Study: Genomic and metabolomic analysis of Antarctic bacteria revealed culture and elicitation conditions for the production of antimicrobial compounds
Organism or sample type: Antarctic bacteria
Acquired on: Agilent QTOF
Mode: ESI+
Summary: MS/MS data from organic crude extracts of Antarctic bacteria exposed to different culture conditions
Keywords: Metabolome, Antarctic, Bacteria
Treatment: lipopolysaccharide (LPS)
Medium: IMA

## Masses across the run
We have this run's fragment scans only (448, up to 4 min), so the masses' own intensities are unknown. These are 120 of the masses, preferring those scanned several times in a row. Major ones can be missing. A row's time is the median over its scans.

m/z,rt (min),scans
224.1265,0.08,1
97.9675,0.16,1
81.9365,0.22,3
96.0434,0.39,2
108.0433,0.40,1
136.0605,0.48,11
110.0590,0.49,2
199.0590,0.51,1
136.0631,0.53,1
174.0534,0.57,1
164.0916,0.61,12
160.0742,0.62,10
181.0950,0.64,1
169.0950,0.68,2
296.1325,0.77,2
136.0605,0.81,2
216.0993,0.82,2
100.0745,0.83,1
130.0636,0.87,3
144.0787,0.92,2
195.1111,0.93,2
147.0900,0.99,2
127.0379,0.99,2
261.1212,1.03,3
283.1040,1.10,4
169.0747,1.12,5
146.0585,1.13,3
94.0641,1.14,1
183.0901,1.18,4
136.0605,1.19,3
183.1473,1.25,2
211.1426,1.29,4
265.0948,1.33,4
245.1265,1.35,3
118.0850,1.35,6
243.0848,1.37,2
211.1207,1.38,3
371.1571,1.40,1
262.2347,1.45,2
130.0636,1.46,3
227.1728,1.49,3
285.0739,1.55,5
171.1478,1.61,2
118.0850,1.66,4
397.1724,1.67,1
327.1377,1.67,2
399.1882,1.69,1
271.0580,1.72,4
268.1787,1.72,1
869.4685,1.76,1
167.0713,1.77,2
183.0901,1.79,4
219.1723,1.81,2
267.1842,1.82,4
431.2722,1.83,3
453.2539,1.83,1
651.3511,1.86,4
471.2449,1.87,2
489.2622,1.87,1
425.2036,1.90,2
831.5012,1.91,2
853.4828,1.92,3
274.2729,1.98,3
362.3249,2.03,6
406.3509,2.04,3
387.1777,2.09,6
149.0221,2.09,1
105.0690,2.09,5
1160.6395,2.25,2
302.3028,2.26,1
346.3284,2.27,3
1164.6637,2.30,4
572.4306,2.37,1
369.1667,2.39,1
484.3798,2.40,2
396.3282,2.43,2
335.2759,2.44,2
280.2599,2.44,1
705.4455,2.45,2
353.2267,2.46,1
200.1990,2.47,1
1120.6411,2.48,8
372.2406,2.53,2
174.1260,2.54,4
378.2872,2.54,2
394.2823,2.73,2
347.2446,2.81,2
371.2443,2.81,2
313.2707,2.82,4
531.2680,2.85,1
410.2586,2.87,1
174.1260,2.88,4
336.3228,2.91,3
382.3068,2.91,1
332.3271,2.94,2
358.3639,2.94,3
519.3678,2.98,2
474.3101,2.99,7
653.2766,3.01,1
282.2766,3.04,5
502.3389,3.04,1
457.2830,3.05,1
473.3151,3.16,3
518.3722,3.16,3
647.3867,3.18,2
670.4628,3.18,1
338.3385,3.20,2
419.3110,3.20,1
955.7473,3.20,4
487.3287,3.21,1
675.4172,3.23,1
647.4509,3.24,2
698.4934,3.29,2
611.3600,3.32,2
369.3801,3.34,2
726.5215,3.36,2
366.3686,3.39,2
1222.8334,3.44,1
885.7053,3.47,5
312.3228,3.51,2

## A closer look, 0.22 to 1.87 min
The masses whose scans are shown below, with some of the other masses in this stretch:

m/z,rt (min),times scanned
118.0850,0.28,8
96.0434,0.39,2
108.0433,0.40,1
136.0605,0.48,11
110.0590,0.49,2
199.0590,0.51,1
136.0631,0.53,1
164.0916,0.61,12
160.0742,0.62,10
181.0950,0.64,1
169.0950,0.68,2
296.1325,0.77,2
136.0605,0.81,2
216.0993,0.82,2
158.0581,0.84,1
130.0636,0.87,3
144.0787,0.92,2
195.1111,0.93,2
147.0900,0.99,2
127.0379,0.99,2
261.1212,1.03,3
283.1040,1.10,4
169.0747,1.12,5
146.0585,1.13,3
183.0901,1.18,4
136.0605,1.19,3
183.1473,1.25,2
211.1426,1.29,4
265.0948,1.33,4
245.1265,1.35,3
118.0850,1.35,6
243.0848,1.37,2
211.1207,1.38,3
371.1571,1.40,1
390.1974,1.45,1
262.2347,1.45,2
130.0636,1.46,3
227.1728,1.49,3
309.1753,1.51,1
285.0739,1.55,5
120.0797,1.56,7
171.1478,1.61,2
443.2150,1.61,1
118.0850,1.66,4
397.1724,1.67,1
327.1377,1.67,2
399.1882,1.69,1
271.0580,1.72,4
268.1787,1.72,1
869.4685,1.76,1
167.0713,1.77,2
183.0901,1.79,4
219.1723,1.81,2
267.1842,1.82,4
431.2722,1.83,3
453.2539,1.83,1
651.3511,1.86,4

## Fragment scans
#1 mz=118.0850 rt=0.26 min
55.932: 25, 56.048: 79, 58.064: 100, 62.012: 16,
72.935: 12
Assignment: Peaks explained: 58.064 C3H8N+, 56.048 C3H6N+. The ion is C5H12NO2+.

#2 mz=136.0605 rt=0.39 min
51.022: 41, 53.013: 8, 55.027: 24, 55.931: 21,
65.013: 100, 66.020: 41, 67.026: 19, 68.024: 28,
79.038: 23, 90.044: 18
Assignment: Assigned product ions: 65.013 C3HN2+, 53.013 C2HN2+. The ion is C5H6N5+.

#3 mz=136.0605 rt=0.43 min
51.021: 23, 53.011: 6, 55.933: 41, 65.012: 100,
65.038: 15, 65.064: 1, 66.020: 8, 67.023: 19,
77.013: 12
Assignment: Fragment formulas: 77.013 C4HN2+, 65.012 C3HN2+. The ion is C5H6N5+.

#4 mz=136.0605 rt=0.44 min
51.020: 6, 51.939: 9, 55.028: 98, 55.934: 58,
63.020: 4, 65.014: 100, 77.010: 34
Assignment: The ion is C5H6N5+.

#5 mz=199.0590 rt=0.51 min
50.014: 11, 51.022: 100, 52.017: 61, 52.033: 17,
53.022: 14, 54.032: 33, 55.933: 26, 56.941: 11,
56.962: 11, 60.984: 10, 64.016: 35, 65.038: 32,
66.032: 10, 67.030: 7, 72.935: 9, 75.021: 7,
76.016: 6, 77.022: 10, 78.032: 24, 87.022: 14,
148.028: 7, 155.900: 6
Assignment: By mass alone: 77.022 C2H5O3+, 67.030 C3H3N2+, 54.032 C3H4N+, 52.017 C3H2N+.

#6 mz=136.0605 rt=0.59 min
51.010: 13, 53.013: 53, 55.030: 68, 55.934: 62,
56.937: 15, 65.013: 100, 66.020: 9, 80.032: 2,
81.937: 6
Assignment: The ion is C5H6N5+.

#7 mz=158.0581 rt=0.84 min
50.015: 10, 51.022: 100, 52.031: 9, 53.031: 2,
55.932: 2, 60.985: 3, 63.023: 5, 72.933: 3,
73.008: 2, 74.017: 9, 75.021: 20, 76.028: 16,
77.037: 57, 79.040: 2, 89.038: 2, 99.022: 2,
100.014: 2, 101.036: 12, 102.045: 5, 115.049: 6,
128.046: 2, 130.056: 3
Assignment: Fragment formulas: 77.037 C6H5+, 63.023 C5H3+, 51.022 C4H3+. The ion is C10H8NO+.

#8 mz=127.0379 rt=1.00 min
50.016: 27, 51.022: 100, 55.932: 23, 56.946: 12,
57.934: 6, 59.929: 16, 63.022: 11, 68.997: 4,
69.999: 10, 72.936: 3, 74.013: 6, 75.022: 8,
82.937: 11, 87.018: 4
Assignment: The ion is C6H7O3+.

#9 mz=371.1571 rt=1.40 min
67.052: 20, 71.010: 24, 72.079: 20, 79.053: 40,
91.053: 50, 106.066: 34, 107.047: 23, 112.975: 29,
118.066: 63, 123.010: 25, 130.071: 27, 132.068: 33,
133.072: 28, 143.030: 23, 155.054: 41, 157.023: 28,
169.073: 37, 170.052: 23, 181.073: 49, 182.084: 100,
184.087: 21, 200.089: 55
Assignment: By mass alone: 106.066 C7H8N+, 72.079 C4H10N+.

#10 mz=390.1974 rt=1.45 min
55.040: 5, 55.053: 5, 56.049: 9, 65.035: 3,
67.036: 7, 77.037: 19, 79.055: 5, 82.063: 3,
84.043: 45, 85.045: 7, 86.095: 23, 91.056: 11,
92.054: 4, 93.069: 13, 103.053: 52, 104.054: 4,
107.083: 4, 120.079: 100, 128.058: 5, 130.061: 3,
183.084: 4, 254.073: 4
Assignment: Ion formula probably C20H28N3O5+.

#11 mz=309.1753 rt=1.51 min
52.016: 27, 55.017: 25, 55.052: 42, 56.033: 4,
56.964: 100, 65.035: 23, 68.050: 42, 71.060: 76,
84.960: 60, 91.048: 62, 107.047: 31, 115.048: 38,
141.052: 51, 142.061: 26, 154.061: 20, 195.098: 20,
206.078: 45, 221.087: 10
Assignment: By mass alone: 115.048 C4H7N2O2+, 71.060 C3H7N2+, 68.050 C4H6N+, 55.017 C3H3O+, 52.016 C3H2N+.

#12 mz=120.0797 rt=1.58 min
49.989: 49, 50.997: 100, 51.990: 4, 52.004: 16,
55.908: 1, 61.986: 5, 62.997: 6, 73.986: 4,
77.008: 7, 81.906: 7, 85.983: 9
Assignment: The ion is C8H10N+. This scan alone may not settle the call. Much of the strong signal is not assigned to this ion.

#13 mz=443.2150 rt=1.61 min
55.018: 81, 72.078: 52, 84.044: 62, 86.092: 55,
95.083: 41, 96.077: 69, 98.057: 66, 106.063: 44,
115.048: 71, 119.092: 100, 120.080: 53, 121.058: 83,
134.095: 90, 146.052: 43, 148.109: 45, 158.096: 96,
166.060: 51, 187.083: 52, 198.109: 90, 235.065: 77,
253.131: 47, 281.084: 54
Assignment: By mass alone: 158.096 C11H12N+, 55.018 C3H3O+.

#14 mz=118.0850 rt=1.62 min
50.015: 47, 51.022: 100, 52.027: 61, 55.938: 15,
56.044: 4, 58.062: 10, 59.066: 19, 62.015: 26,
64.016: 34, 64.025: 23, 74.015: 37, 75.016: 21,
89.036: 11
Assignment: Ion formula probably C5H12NO2+. This scan alone may not settle the call. Much of the strong signal is not assigned to this ion.

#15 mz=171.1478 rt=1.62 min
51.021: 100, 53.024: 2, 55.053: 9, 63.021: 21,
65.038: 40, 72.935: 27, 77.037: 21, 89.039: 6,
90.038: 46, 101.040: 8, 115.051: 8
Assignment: Ion formula probably C9H19N2O+. This scan alone may not settle the call. Much of the strong signal is not assigned to this ion.

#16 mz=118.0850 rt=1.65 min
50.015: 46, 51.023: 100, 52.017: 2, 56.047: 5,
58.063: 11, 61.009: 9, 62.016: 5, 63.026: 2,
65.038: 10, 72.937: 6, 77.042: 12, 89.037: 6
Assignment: Ion formula probably C5H12NO2+.

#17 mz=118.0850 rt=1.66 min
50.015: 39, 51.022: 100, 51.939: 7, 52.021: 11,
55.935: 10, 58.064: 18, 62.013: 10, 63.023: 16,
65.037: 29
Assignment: Mass differences fit C2H4O2 to 58.064. Ion formula probably C5H12NO2+.

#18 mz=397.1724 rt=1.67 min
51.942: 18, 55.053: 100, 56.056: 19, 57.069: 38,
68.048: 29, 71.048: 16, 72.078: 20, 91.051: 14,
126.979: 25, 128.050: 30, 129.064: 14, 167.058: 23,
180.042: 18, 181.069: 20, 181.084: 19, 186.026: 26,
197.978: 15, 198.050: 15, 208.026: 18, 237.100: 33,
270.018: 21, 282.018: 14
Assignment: By mass alone: 128.050 C9H6N+, 57.069 C4H9+, 55.053 C4H7+.

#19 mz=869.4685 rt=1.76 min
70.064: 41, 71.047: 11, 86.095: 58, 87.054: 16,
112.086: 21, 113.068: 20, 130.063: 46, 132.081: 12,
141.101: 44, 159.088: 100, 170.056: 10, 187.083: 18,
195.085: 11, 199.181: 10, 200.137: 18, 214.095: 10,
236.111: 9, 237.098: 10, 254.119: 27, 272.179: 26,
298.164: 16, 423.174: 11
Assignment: By mass alone: 132.081 C9H10N+, 87.054 C3H7N2O+, 86.095 C5H12N+, 70.064 C4H8N+.

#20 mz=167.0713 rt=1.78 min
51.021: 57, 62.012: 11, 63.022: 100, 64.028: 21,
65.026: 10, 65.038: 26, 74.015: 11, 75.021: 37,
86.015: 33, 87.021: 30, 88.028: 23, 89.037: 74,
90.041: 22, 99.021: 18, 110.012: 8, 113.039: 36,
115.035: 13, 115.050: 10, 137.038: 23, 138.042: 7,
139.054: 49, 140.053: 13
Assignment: Mass differences fit 3 H2O to 113.039. By mass alone: 113.039 C9H5+. Ranked ion formulas (unconfirmed): C9H11O3+ 0.45.

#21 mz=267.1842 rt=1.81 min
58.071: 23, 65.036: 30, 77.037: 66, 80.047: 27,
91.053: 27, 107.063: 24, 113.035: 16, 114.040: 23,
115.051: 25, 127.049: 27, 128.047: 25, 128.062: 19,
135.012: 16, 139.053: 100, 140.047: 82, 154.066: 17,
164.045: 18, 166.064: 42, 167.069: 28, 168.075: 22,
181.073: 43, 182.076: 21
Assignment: Reads as calcium adduct ion (CaC14H29NO+).

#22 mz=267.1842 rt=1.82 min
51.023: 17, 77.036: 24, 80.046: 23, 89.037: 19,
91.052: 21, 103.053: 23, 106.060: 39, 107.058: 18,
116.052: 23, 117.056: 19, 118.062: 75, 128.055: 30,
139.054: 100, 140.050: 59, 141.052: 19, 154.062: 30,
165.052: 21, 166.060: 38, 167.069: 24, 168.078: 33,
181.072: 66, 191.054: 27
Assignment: Reads as calcium adduct ion (CaC14H29NO+).

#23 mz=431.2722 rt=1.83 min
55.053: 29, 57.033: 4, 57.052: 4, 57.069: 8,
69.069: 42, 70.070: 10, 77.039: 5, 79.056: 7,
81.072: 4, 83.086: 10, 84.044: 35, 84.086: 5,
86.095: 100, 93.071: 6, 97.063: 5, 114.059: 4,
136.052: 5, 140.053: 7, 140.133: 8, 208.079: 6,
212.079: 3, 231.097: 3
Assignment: Assigned ions: 86.095 C5H12N+, 84.044 C4H6NO+, 69.069 C5H9+, 55.053 C4H7+. Ion C21H39N2O7+, likely [M+H]+ of C21H38N2O7; structure open.
Chance of each structure for C21H38N2O7 [M+H]+: 0.09 CCCCCCCC(O)CC(=O)NC(CC(C)C)C(=O)NC(CCC(=O)O)C(=O)O (in silico); 0.04 CCCCCCCC(O)CC(=O)CC(C)CC(N)C(=O)NC(CCC(=O)O)C(=O)O; 0.87 not listed

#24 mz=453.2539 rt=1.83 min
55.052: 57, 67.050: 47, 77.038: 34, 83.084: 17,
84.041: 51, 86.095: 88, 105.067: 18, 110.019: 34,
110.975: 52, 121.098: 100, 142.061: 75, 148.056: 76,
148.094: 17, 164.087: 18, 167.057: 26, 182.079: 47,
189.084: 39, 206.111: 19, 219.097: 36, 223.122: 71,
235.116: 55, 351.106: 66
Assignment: Elutes with scan 23, and the two masses fit one molecule, C21H38N2O7, as [M+H]+ there and [M+Na]+ here. So this ion is probably C21H38N2NaO7+.

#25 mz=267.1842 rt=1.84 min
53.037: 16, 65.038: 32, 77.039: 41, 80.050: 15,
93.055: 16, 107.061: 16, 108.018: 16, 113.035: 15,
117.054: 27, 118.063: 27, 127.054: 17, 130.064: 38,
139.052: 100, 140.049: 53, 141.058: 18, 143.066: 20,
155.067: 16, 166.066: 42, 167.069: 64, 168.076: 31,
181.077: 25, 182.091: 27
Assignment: Ion formula probably C18H23N2+. Much of the strong signal is not assigned to this ion.

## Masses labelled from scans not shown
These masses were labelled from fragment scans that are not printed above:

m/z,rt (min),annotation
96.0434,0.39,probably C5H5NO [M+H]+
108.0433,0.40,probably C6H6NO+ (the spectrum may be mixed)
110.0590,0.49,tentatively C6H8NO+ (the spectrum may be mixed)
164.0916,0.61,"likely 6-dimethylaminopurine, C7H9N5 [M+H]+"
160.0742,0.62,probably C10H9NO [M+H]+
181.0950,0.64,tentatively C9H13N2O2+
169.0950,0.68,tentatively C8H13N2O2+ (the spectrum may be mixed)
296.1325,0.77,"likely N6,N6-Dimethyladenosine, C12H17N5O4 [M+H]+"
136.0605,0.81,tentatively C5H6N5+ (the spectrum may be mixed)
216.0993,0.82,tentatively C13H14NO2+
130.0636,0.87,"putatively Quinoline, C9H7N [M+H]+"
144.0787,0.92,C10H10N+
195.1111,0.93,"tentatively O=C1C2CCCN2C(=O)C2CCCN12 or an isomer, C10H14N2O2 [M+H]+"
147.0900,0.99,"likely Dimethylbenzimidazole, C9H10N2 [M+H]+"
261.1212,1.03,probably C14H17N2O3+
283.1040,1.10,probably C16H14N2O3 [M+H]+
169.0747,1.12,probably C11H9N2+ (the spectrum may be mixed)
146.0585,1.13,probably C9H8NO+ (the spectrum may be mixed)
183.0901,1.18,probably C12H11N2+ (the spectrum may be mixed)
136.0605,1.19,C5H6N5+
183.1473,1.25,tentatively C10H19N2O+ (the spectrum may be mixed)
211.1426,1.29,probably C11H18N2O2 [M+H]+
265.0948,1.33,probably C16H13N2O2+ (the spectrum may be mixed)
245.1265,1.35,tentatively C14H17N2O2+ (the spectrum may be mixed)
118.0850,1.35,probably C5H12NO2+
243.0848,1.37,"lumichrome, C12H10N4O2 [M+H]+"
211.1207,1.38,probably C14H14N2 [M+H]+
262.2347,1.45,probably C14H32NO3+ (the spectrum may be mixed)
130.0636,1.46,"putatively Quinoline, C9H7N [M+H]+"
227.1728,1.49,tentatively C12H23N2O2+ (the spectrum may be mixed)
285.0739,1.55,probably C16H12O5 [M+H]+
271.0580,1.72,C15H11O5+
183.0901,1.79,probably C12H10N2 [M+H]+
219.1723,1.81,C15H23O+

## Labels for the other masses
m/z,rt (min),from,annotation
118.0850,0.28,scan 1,C5H12NO2+
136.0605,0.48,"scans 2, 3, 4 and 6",C5H6N5+
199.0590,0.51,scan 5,unassigned
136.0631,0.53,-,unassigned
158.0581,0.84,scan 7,C10H8NO+
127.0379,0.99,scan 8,C6H7O3+
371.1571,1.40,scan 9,unassigned
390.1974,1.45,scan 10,tentatively C20H28N3O5+
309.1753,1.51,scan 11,unassigned
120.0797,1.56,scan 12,probably C8H10N+ (the spectrum may be mixed)
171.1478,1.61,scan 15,tentatively C9H19N2O+ (the spectrum may be mixed)
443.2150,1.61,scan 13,unassigned
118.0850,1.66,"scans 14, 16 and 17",tentatively C5H12NO2+ (the spectrum may be mixed)
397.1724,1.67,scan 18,unassigned
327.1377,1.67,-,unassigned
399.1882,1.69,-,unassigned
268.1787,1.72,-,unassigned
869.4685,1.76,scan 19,unassigned
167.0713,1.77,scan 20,unassigned
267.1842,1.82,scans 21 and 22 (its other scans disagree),probably a calcium adduct ion
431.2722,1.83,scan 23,probably C21H38N2O7 [M+H]+
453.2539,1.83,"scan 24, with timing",probably [M+Na]+ of the molecule that gives 431.2722 (C21H38N2O7)
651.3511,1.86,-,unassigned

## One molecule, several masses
- At 1.83 min, 2 masses probably come from one molecule, C21H38N2O7: 431.2722 [M+H]+ and 453.2539 [M+Na]+.